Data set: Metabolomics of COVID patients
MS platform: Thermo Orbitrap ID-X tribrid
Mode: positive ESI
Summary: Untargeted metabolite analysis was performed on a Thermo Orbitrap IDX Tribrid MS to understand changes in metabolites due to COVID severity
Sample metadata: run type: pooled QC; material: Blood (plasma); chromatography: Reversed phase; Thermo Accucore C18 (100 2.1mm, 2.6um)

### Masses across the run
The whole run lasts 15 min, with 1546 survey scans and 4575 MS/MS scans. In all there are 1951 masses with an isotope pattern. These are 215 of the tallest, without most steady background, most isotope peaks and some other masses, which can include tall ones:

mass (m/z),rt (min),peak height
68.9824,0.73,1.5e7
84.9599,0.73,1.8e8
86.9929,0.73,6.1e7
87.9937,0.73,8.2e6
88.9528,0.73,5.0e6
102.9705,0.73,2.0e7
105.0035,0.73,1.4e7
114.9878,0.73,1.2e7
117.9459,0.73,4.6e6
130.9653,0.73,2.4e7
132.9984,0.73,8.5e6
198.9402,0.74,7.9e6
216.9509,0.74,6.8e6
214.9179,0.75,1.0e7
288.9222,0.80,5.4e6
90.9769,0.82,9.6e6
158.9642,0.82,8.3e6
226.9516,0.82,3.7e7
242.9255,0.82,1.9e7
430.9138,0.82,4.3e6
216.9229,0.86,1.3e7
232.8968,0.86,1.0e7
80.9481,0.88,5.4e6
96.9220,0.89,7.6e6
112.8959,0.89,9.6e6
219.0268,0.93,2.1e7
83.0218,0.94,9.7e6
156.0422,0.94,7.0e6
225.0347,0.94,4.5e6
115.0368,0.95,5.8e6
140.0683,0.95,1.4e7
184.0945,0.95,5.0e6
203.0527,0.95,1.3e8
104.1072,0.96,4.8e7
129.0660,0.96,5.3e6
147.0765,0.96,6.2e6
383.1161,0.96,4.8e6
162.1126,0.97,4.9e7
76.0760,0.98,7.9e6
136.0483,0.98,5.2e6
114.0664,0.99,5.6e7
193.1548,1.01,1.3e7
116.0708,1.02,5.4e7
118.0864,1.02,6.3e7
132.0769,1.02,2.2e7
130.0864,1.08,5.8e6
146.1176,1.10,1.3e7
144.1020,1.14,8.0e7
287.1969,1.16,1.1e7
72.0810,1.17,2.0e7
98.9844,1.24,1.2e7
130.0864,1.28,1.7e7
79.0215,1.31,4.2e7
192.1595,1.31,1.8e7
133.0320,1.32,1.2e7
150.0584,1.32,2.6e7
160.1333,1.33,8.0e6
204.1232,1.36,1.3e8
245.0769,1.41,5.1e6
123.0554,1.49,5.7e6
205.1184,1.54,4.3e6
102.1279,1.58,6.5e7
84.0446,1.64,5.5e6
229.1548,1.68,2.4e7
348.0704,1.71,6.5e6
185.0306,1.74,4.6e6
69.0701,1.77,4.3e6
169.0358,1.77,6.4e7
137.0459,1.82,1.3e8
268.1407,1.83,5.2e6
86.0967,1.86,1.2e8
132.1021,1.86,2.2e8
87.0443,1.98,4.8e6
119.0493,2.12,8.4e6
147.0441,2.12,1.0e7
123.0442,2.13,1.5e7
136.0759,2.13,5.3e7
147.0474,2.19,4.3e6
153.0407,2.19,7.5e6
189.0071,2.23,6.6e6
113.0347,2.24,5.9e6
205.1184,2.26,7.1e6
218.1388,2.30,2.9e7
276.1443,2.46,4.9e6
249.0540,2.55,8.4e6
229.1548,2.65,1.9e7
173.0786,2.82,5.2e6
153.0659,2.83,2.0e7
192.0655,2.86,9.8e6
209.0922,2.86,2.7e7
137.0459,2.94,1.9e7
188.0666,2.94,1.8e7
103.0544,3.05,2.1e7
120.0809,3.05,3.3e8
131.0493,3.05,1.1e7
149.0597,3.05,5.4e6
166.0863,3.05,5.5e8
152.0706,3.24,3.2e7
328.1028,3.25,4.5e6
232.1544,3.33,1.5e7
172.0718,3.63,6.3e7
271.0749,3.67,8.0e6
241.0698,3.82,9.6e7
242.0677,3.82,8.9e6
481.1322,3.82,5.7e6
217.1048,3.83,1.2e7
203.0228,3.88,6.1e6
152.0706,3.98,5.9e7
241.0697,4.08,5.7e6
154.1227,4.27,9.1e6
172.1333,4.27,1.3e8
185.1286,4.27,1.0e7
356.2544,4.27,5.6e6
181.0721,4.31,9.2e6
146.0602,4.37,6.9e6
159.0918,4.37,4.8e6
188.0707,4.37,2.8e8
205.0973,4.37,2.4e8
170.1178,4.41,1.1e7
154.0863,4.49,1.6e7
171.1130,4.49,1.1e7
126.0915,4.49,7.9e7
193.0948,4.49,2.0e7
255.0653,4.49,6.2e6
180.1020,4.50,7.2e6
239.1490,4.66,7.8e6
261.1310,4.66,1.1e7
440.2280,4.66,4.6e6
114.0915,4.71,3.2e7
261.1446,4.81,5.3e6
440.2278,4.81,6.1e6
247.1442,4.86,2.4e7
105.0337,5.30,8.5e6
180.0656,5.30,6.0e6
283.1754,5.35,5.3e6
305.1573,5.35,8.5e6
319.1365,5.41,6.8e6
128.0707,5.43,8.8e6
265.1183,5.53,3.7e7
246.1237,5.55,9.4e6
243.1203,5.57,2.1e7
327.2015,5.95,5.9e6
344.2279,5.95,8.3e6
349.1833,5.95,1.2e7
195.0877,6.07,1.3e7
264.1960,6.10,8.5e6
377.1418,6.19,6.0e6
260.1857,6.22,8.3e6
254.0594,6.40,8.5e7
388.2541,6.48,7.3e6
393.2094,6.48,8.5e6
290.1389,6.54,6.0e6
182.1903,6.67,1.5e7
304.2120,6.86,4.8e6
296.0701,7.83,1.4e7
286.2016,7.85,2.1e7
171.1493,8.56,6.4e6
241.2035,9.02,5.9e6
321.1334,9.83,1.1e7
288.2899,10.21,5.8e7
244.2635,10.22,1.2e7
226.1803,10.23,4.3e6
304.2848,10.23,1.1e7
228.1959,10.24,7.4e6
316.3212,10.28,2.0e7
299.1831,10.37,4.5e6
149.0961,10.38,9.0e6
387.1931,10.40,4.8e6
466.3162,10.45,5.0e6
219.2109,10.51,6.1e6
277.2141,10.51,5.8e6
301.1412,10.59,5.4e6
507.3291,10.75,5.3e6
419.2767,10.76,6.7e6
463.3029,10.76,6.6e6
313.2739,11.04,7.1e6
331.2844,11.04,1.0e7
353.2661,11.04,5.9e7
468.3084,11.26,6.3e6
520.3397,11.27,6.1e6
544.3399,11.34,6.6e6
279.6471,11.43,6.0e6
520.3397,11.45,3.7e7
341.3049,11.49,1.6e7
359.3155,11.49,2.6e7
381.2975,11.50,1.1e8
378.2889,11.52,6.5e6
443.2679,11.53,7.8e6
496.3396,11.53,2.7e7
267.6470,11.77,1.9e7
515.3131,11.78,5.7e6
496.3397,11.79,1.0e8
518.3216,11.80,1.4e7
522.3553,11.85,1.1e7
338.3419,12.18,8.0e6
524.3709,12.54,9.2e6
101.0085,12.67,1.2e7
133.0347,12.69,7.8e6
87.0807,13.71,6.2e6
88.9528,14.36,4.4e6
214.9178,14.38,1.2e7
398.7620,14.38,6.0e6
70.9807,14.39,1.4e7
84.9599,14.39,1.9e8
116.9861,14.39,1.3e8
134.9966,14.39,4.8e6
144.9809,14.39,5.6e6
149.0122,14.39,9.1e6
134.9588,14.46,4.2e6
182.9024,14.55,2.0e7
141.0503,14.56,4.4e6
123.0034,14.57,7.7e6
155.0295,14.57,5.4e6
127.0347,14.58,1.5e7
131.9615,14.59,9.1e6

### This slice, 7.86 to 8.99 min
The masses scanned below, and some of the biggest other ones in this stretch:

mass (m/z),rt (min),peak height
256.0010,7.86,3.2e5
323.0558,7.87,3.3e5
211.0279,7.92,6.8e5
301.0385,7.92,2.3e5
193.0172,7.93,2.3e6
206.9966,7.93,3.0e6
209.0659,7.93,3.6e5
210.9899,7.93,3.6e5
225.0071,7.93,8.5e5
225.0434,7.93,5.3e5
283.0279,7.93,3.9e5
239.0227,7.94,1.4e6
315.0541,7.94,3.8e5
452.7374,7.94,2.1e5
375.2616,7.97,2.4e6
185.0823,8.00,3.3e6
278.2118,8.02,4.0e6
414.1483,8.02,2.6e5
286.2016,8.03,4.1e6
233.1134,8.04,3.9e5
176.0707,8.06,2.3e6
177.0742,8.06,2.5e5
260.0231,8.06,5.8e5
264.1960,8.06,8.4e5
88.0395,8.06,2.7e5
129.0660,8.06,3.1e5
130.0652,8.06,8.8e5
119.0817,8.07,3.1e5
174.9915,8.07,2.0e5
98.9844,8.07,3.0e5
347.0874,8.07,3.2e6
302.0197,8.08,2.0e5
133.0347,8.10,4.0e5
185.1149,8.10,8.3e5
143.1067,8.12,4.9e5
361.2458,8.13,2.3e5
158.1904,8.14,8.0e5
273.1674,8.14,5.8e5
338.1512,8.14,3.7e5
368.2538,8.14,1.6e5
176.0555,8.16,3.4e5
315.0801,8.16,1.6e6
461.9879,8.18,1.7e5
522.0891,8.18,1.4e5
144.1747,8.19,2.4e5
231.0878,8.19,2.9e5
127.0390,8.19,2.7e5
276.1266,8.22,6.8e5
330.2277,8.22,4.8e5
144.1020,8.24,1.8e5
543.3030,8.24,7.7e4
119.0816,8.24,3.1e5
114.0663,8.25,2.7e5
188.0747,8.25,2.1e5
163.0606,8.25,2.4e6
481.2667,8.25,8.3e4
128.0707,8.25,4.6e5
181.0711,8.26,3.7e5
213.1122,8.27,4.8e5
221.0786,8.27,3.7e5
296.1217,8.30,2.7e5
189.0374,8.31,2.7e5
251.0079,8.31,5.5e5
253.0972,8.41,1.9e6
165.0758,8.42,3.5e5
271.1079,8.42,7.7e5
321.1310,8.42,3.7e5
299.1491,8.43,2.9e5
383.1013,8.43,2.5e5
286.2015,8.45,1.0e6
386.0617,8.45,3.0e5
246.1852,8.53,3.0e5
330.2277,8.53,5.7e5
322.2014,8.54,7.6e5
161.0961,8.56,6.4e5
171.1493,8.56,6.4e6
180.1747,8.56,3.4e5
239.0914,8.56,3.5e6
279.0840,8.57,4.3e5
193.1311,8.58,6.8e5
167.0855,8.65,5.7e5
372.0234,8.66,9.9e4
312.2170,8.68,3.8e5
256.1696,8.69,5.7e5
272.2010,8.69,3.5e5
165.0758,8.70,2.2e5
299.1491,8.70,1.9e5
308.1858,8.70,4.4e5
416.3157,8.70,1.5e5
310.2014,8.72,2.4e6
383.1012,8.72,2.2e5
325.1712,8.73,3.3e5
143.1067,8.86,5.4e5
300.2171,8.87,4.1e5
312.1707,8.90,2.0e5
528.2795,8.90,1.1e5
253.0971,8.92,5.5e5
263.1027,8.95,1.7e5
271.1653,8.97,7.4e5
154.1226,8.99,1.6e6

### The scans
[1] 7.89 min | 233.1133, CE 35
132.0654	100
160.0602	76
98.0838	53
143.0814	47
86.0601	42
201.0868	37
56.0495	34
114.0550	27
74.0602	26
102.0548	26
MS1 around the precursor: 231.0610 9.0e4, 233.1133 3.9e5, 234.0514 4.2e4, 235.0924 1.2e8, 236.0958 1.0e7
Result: Ion formula probably C9H17N2O5+. Confidence 0.78.
Peak formulas, by exact mass: 56.0495 C3H6N+ loss of C6H11NO5; 74.0602 C3H8NO+ loss of C6H9NO4; 86.0601 C4H8NO+ loss of C5H9NO4; 102.0548 C4H8NO2+ loss of C5H9NO3; 114.0550 C5H8NO2+ loss of C4H9NO3; 132.0654 C5H10NO3+ loss of C4H7NO2; 143.0814 C6H11N2O2+ loss of C3H6O3; 160.0602 C6H10NO4+ loss of C3H7NO; 201.0868 C8H13N2O4+ loss of CH4O

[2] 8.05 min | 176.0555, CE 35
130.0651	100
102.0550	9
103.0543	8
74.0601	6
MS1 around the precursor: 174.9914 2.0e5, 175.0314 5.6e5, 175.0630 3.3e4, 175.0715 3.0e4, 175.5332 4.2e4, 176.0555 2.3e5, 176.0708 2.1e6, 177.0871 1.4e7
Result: The ion is C6H10NO5+. A better scan would help confirm this. Much of the strong signal is not assigned to this ion. The spectrum may be mixed.

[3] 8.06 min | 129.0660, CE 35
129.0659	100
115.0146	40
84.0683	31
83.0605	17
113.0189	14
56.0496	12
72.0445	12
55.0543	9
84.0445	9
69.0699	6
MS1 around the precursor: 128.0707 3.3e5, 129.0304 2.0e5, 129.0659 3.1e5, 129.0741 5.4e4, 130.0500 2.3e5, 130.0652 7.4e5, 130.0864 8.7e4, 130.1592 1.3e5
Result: The ion is C5H9N2O2+. Confidence 0.98. The spectrum may be mixed.
Peak formulas, by exact mass: 55.0543 C4H7+ loss of CH2N2O2; 56.0496 C3H6N+ loss of C2H3NO2; 72.0445 C3H6NO+ loss of C2H3NO; 83.0605 C4H7N2+ loss of CH2O2; 84.0445 C4H6NO+ loss of CH3NO; 129.0659 C5H9N2O2+ (precursor)

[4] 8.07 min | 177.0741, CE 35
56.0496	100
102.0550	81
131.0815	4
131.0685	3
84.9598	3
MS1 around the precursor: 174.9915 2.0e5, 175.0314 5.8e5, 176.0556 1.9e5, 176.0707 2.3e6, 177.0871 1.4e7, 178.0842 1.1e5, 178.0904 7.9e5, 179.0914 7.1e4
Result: Likely formula C10H9NO2 ([M+H]+, ion C10H10NO2+). The selected precursor is its M+1 isotope peak. Confidence 0.81. The spectrum may be mixed.

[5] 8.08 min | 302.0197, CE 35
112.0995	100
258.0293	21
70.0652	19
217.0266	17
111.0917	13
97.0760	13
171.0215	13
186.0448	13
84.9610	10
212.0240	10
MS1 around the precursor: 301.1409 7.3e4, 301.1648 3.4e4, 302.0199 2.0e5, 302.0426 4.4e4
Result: Probably not a sample metabolite as such: iron adduct ion, FeC9H14N2O6+. Confidence 0.76.

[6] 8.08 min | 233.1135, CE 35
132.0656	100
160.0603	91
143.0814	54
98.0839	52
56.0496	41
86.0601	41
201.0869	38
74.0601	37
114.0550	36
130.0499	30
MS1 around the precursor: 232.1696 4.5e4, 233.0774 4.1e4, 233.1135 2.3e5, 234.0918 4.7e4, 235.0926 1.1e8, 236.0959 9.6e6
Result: Ion formula probably C9H17N2O5+. Confidence 0.78.
Peak formulas, by exact mass: 56.0496 C3H6N+ loss of C6H11NO5; 74.0601 C3H8NO+ loss of C6H9NO4; 86.0601 C4H8NO+ loss of C5H9NO4; 114.0550 C5H8NO2+ loss of C4H9NO3; 130.0499 C5H8NO3+ loss of C4H9NO2; 132.0656 C5H10NO3+ loss of C4H7NO2; 143.0814 C6H11N2O2+ loss of C3H6O3; 160.0603 C6H10NO4+ loss of C3H7NO; 201.0869 C8H13N2O4+ loss of CH4O

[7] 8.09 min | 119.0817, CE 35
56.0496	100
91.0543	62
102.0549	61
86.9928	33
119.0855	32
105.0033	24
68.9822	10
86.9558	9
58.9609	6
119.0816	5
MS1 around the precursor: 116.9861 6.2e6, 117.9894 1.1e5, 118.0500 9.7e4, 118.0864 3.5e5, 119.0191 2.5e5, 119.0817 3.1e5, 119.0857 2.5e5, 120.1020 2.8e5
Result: Likely formula C4H10N2O2 ([M+H]+, ion C4H11N2O2+). Confidence 0.80. Likely class: Carboxylic acids and derivatives. The spectrum may be mixed.
Possible structures for C4H10N2O2 [M+H]+ (probability): 2,4-Diaminobutyric acid, NCCC(N)C(=O)O 0.47; N-(2-Aminoethyl)glycine, NCCNCC(=O)O 0.15; 2,3-diaminobutanoic acid, CC(N)C(N)C(=O)O 0.03; not listed 0.35
Peak formulas, by exact mass: 56.0496 C3H6N+ loss of CH5NO2; 102.0549 C4H8NO2+ loss of NH3; 119.0816 C4H11N2O2+ (precursor)

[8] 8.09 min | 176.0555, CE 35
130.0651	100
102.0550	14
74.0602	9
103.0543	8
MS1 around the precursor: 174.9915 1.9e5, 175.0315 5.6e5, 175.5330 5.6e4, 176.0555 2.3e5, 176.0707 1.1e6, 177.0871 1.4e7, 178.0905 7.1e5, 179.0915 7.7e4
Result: The ion is C6H10NO5+. A better scan would help confirm this. Much of the strong signal is not assigned to this ion. The spectrum may be mixed.

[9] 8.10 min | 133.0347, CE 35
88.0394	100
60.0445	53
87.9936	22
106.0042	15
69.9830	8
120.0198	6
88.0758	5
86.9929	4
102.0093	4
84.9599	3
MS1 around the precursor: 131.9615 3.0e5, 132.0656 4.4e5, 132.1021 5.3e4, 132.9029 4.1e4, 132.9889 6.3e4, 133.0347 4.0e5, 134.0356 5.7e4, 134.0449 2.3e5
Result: No confident formula. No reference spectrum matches.

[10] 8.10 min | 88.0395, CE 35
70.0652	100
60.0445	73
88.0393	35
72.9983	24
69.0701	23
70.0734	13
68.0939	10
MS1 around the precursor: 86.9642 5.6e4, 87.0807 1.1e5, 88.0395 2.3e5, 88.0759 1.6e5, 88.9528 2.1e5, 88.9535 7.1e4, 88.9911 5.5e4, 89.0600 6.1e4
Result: Likely formula C3H5NO2 ([M+H]+, ion C3H6NO2+).

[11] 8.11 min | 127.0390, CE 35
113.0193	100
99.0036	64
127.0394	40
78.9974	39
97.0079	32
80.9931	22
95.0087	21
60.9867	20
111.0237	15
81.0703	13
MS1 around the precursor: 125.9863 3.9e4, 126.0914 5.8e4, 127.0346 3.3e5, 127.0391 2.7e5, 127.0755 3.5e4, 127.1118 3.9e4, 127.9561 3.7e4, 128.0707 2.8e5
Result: Ion formula probably C6H7O3+. Much of the strong signal is not assigned to this ion. The spectrum may be mixed.

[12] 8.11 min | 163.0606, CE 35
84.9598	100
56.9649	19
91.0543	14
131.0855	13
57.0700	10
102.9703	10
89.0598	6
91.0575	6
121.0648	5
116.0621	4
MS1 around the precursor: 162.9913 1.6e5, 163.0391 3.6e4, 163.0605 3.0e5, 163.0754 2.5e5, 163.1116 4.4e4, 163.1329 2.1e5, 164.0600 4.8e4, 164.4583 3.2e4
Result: Ion formula probably C6H11O5+. Another ion of the same compound would help confirm this. Much of the strong signal is not assigned to this ion. The spectrum may be mixed.

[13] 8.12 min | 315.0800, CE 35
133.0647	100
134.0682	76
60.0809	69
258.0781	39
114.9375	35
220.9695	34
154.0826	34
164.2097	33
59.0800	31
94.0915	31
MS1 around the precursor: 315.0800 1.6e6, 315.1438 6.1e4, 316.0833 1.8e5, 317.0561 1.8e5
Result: The ion is C10H16N2NaO8+. A better scan would help confirm this.

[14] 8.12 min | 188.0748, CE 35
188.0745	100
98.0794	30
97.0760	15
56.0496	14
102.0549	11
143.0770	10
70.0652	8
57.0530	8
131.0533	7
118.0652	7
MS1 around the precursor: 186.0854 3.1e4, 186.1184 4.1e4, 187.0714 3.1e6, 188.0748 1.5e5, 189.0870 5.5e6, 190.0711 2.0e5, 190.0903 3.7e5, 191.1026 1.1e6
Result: The ion is C7H11N2O4+. The selected precursor is its M+1 isotope peak.

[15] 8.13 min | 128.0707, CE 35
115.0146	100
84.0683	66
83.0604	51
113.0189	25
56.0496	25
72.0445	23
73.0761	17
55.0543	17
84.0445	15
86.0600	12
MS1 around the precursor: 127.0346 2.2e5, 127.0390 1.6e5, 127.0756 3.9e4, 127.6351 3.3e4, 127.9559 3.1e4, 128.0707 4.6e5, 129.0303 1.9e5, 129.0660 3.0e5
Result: Ion formula probably C6H10NO2+. Much of the strong signal is not assigned to this ion.

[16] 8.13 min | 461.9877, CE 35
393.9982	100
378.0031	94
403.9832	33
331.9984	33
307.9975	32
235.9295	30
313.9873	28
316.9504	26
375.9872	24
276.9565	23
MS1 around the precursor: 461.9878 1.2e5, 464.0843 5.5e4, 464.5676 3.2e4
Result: Reads as inorganic or metal-containing ion. Confidence 0.80.

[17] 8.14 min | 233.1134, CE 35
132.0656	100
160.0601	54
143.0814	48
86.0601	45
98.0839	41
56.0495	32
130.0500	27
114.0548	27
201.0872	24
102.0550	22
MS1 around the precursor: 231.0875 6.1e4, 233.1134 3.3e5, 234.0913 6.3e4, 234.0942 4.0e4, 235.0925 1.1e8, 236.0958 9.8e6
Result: Ion formula probably C9H17N2O5+. Confidence 0.78.
Peak formulas, by exact mass: 56.0495 C3H6N+ loss of C6H11NO5; 86.0601 C4H8NO+ loss of C5H9NO4; 102.0550 C4H8NO2+ loss of C5H9NO3; 114.0548 C5H8NO2+ loss of C4H9NO3; 130.0500 C5H8NO3+ loss of C4H9NO2; 132.0656 C5H10NO3+ loss of C4H7NO2; 143.0814 C6H11N2O2+ loss of C3H6O3; 160.0601 C6H10NO4+ loss of C3H7NO; 201.0872 C8H13N2O4+ loss of CH4O

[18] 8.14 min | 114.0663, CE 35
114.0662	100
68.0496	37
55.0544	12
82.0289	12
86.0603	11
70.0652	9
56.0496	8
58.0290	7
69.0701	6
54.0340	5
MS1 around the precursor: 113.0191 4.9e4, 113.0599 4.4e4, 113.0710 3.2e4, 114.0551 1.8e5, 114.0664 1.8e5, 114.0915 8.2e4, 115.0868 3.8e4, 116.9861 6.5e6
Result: Likely formula C4H7N3O ([M+H]+, ion C4H8N3O+). The spectrum may be mixed.

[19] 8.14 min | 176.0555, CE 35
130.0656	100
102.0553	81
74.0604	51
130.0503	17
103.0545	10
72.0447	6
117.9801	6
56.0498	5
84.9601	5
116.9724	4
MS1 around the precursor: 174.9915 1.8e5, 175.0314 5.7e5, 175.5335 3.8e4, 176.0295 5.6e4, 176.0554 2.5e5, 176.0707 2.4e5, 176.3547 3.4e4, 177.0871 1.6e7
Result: Likely formula C6H9NO5 ([M+H]+, ion C6H10NO5+). Confidence 0.90. Likely class: Carboxylic acids and derivatives. The spectrum may be mixed.
Peak formulas, by exact mass: 56.0498 C3H6N+ loss of C3H4O5; 72.0447 C3H6NO+ loss of C3H4O4; 74.0604 C3H8NO+ loss of C3H2O4; 102.0553 C4H8NO2+ loss of C2H2O3; 130.0503 C5H8NO3+ loss of CH2O2

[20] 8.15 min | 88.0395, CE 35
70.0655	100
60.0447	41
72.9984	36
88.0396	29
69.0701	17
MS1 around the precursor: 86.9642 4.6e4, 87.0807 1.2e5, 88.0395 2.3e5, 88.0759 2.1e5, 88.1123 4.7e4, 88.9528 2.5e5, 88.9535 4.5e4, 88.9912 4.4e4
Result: Likely formula C3H5NO2 ([M+H]+, ion C3H6NO2+). The spectrum may be mixed.

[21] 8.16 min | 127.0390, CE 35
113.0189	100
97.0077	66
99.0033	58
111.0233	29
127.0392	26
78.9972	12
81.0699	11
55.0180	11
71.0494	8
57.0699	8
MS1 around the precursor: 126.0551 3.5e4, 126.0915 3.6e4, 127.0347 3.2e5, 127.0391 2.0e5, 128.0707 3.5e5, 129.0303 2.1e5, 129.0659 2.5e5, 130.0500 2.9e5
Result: Ion formula probably C6H7O3+. Much of the strong signal is not assigned to this ion. The spectrum may be mixed.

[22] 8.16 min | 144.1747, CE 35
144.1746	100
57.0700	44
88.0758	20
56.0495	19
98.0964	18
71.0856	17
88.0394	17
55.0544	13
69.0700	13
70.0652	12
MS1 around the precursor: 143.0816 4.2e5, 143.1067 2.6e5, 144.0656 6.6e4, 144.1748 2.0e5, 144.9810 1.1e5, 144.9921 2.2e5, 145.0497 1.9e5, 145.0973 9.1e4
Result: The ion is C9H22N+.

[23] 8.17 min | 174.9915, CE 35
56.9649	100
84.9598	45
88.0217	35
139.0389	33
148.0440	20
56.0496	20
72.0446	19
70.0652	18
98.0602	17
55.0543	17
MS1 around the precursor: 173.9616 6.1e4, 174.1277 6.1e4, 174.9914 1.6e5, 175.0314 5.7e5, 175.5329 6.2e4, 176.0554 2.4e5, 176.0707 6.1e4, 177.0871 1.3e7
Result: Probably not a sample metabolite as such: calcium adduct ion, CaC4H7O5+. Confidence 0.53. The spectrum may be mixed.

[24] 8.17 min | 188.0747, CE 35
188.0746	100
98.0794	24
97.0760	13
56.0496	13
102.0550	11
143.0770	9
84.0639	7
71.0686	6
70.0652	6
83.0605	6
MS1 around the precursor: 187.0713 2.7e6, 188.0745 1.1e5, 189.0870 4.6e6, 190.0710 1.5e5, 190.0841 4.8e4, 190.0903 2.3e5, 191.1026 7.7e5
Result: The ion is C7H11N2O4+. The selected precursor is its M+1 isotope peak.

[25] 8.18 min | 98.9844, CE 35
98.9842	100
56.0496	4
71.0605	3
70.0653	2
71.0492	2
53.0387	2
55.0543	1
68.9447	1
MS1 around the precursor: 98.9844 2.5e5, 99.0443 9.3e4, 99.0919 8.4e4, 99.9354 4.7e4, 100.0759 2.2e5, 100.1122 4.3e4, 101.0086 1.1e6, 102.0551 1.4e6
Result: No confident formula. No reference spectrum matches.

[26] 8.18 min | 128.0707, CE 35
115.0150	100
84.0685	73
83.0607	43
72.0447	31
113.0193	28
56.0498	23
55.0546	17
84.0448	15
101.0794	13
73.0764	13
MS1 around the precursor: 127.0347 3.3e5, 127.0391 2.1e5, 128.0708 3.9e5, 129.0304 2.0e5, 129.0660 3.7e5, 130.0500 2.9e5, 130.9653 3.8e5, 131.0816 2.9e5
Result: Ion formula probably C6H10NO2+. Much of the strong signal is not assigned to this ion.

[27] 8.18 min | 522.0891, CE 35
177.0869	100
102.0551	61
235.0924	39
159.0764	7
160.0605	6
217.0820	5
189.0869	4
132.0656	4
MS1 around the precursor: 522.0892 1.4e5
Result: Fragments with one fitting formula: 160.0605 C6H10NO4+, 159.0764 C6H11N2O3+, 102.0551 C4H8NO2+. Formula candidates: C14H26N3O14P2+ 0.31. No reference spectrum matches.

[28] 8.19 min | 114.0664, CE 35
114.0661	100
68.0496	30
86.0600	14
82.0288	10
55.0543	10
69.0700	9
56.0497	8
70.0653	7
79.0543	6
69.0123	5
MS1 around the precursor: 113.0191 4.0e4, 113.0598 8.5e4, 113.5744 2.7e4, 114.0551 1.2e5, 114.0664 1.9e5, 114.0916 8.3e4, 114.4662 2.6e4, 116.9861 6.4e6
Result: Likely formula C4H7N3O ([M+H]+, ion C4H8N3O+). The spectrum may be mixed.

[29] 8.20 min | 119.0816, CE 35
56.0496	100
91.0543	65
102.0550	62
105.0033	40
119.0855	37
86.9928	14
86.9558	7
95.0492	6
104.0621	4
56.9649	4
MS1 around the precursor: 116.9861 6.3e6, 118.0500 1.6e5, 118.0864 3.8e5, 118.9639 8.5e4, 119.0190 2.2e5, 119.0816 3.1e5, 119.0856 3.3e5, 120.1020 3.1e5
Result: Likely formula C4H10N2O2 ([M+H]+, ion C4H11N2O2+). Confidence 0.80. Likely class: Carboxylic acids and derivatives. The spectrum may be mixed.
Possible structures for C4H10N2O2 [M+H]+ (probability): 2,4-Diaminobutyric acid, NCCC(N)C(=O)O 0.47; N-(2-Aminoethyl)glycine, NCCNCC(=O)O 0.15; 2,3-diaminobutanoic acid, CC(N)C(N)C(=O)O 0.03; not listed 0.35
Peak formulas, by exact mass: 56.0496 C3H6N+ loss of CH5NO2; 102.0550 C4H8NO2+ loss of NH3

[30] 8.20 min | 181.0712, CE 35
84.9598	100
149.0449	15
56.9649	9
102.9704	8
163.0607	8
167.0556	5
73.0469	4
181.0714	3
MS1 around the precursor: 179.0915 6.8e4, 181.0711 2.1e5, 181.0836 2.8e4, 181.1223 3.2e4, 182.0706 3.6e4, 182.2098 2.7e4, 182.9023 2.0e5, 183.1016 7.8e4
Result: Neutral losses: CH4O to 149.0449. Fragments with one fitting formula: 149.0449 C5H9O5+. No confident formula. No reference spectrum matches.

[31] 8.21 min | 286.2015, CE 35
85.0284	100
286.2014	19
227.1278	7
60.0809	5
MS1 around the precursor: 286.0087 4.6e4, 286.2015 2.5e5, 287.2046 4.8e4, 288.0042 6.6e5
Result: The ion is C15H28NO4+. Confidence 1.00. Likely class: Fatty Acyls.
Peak formulas, by exact mass: 60.0809 C3H10N+; 85.0284 C4H5O2+; 227.1278 C12H19O4+ loss of C3H9N; 286.2014 C15H28NO4+ (precursor)

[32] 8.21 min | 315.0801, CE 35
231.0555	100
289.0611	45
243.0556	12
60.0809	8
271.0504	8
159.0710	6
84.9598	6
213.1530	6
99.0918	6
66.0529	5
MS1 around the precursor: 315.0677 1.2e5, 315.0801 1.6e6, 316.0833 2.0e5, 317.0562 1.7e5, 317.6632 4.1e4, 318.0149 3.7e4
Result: The ion is C10H16N2NaO8+. A better scan would help confirm this. Much of the strong signal is not assigned to this ion.

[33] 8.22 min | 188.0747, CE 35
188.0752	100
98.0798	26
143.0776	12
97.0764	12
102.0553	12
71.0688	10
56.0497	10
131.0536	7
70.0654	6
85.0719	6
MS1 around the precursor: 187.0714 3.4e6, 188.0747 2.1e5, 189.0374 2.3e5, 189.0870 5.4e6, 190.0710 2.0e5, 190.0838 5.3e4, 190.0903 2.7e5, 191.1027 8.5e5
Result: The ion is C7H11N2O4+. The selected precursor is its M+1 isotope peak.

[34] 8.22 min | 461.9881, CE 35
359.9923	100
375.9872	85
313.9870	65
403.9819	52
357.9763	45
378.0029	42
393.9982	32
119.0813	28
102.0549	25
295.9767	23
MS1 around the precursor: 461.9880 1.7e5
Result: Reads as inorganic or metal-containing ion. Confidence 0.80.

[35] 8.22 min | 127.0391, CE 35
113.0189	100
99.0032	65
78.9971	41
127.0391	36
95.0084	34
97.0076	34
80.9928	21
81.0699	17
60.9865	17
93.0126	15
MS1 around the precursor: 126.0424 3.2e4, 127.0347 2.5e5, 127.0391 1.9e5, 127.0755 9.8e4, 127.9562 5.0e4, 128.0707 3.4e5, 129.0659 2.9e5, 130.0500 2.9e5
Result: Ion formula probably C6H7O3+. Much of the strong signal is not assigned to this ion. The spectrum may be mixed.

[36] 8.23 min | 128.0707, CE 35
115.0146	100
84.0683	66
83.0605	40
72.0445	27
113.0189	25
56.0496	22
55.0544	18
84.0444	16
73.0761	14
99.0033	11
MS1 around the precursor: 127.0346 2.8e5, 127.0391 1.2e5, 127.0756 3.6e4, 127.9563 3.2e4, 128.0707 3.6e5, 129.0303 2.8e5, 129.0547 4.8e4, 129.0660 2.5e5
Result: Ion formula probably C6H10NO2+. Much of the strong signal is not assigned to this ion.

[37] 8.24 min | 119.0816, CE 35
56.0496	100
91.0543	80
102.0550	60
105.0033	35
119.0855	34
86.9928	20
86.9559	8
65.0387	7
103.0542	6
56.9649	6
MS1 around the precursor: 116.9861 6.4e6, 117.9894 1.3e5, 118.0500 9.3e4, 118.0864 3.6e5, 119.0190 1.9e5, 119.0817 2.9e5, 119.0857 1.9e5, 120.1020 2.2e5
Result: Likely formula C4H10N2O2 ([M+H]+, ion C4H11N2O2+). Confidence 0.80. Likely class: Carboxylic acids and derivatives. The spectrum may be mixed.
Possible structures for C4H10N2O2 [M+H]+ (probability): 2,4-Diaminobutyric acid, NCCC(N)C(=O)O 0.47; N-(2-Aminoethyl)glycine, NCCNCC(=O)O 0.15; 2,3-diaminobutanoic acid, CC(N)C(N)C(=O)O 0.03; not listed 0.35
Peak formulas, by exact mass: 56.0496 C3H6N+ loss of CH5NO2; 102.0550 C4H8NO2+ loss of NH3

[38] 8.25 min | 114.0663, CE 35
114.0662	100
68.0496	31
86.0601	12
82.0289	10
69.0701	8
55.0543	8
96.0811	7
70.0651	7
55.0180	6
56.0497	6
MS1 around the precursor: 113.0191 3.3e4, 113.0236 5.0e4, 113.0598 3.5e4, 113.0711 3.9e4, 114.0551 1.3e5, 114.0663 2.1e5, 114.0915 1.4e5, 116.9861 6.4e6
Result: Likely formula C4H7N3O ([M+H]+, ion C4H8N3O+). The spectrum may be mixed.

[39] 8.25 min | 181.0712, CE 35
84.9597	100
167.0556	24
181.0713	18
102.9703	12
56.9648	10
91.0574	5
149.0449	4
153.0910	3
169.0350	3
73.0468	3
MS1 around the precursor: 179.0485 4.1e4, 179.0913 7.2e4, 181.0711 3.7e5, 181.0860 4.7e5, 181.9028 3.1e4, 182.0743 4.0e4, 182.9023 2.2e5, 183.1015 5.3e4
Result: The ion is C7H9N4O2+. Much of the strong signal is not assigned to this ion. The spectrum may be mixed.

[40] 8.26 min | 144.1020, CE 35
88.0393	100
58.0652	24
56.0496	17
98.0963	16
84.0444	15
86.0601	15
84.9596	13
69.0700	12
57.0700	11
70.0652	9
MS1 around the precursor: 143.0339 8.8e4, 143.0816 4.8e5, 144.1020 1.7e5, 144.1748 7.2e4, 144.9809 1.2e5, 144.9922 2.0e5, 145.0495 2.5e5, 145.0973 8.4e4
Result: The ion is C7H14NO2+. Confidence 0.99.
Peak formulas, by exact mass: 56.0496 C3H6N+ loss of C4H8O2; 57.0700 C4H9+ loss of C3H5NO2; 58.0652 C3H8N+ loss of C4H6O2; 69.0700 C5H9+ loss of C2H5NO2; 70.0652 C4H8N+ loss of C3H6O2; 84.0444 C4H6NO+ loss of C3H8O; 86.0601 C4H8NO+ loss of C3H6O; 88.0393 C3H6NO2+ loss of C4H8; 98.0963 C6H12N+ loss of CH2O2

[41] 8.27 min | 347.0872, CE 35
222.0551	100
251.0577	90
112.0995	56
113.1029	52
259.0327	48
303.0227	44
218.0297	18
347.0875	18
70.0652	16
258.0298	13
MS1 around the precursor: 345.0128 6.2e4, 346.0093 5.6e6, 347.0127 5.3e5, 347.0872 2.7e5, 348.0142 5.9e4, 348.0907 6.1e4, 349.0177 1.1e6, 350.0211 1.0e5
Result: Likely formula C16H14N2O7 ([M+H]+, ion C16H15N2O7+). The spectrum may be mixed.

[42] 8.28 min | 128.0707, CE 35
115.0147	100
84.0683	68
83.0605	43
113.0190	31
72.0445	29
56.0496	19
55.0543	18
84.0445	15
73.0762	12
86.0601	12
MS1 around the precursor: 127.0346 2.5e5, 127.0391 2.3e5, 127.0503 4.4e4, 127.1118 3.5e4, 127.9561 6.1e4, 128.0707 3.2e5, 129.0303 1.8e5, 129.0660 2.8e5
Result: Ion formula probably C6H10NO2+. Much of the strong signal is not assigned to this ion.

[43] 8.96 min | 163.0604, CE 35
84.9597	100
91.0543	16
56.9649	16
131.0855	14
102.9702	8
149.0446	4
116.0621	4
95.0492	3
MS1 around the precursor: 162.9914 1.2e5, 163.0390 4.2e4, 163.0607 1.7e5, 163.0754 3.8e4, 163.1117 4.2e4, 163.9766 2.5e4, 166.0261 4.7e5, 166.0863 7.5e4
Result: The ion is C6H11O5+. Another ion of the same compound would help confirm this. Much of the strong signal is not assigned to this ion. The spectrum may be mixed.

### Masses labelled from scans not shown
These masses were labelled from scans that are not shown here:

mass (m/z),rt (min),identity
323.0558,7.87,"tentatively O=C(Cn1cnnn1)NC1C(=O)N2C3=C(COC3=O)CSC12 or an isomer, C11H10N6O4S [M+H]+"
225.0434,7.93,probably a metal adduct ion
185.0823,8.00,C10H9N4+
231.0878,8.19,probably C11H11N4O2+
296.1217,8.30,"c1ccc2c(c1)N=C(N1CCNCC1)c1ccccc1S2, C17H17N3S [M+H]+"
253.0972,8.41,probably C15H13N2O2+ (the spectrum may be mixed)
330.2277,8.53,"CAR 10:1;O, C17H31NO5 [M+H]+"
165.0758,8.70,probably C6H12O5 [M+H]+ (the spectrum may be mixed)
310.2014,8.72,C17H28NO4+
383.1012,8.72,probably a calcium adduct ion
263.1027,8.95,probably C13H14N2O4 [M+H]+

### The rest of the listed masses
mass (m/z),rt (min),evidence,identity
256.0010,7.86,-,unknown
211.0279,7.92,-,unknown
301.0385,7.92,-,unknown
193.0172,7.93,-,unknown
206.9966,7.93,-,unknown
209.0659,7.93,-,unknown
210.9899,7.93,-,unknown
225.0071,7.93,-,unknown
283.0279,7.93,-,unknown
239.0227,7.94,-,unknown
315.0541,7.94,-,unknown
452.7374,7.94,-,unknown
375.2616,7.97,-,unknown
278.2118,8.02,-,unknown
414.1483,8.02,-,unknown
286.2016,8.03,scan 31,C15H28NO4+
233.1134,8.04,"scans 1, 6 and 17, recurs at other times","tentatively C9H17N2O5+ (perhaps background, or a peak's tail)"
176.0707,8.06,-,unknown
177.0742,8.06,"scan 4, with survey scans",probably an isotope peak of 176.0707
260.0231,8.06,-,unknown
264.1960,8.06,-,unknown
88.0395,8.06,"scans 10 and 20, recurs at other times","probably C3H5NO2 [M+H]+ (perhaps background, or a peak's tail)"
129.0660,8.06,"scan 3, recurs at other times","C5H9N2O2+ (the spectrum may be mixed) (perhaps background, or a peak's tail)"
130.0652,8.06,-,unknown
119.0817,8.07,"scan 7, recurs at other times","probably C4H10N2O2 [M+H]+ (the spectrum may be mixed) (perhaps background, or a peak's tail)"
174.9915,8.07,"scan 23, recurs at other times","probably a calcium adduct ion (perhaps background, or a peak's tail)"
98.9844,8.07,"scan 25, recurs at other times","unknown (perhaps background, or a peak's tail)"
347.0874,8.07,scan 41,probably C16H14N2O7 [M+H]+ (the spectrum may be mixed)
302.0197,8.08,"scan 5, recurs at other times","probably an iron adduct ion (perhaps background, or a peak's tail)"
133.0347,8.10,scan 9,unknown
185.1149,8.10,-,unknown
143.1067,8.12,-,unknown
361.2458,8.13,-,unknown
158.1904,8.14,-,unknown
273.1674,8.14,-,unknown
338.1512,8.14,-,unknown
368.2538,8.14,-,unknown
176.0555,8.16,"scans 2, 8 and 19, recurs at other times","probably C6H9NO5 [M+H]+ (the spectrum may be mixed) (perhaps background, or a peak's tail)"
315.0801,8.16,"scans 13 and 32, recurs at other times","probably C10H16N2NaO8+ (perhaps background, or a peak's tail)"
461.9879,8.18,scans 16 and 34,probably an inorganic or metal-containing ion
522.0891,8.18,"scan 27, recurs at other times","unknown (perhaps background, or a peak's tail)"
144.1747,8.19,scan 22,probably C9H22N+
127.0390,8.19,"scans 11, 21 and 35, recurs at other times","tentatively C6H7O3+ (the spectrum may be mixed) (perhaps background, or a peak's tail)"
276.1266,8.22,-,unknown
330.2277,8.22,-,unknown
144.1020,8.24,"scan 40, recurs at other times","C7H14NO2+ (perhaps background, or a peak's tail)"
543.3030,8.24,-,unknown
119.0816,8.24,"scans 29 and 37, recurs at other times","probably C4H10N2O2 [M+H]+ (the spectrum may be mixed) (perhaps background, or a peak's tail)"
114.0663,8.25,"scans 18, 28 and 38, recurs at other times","probably C4H7N3O [M+H]+ (the spectrum may be mixed) (perhaps background, or a peak's tail)"
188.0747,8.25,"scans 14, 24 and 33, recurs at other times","perhaps an isotope peak of C7H11N2O4+ (perhaps background, or a peak's tail)"
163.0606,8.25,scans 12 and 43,tentatively C6H11O5+ (the spectrum may be mixed)
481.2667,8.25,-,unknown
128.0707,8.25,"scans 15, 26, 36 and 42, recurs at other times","tentatively C6H10NO2+ (the spectrum may be mixed) (perhaps background, or a peak's tail)"
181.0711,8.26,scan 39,probably C7H9N4O2+ (the spectrum may be mixed)
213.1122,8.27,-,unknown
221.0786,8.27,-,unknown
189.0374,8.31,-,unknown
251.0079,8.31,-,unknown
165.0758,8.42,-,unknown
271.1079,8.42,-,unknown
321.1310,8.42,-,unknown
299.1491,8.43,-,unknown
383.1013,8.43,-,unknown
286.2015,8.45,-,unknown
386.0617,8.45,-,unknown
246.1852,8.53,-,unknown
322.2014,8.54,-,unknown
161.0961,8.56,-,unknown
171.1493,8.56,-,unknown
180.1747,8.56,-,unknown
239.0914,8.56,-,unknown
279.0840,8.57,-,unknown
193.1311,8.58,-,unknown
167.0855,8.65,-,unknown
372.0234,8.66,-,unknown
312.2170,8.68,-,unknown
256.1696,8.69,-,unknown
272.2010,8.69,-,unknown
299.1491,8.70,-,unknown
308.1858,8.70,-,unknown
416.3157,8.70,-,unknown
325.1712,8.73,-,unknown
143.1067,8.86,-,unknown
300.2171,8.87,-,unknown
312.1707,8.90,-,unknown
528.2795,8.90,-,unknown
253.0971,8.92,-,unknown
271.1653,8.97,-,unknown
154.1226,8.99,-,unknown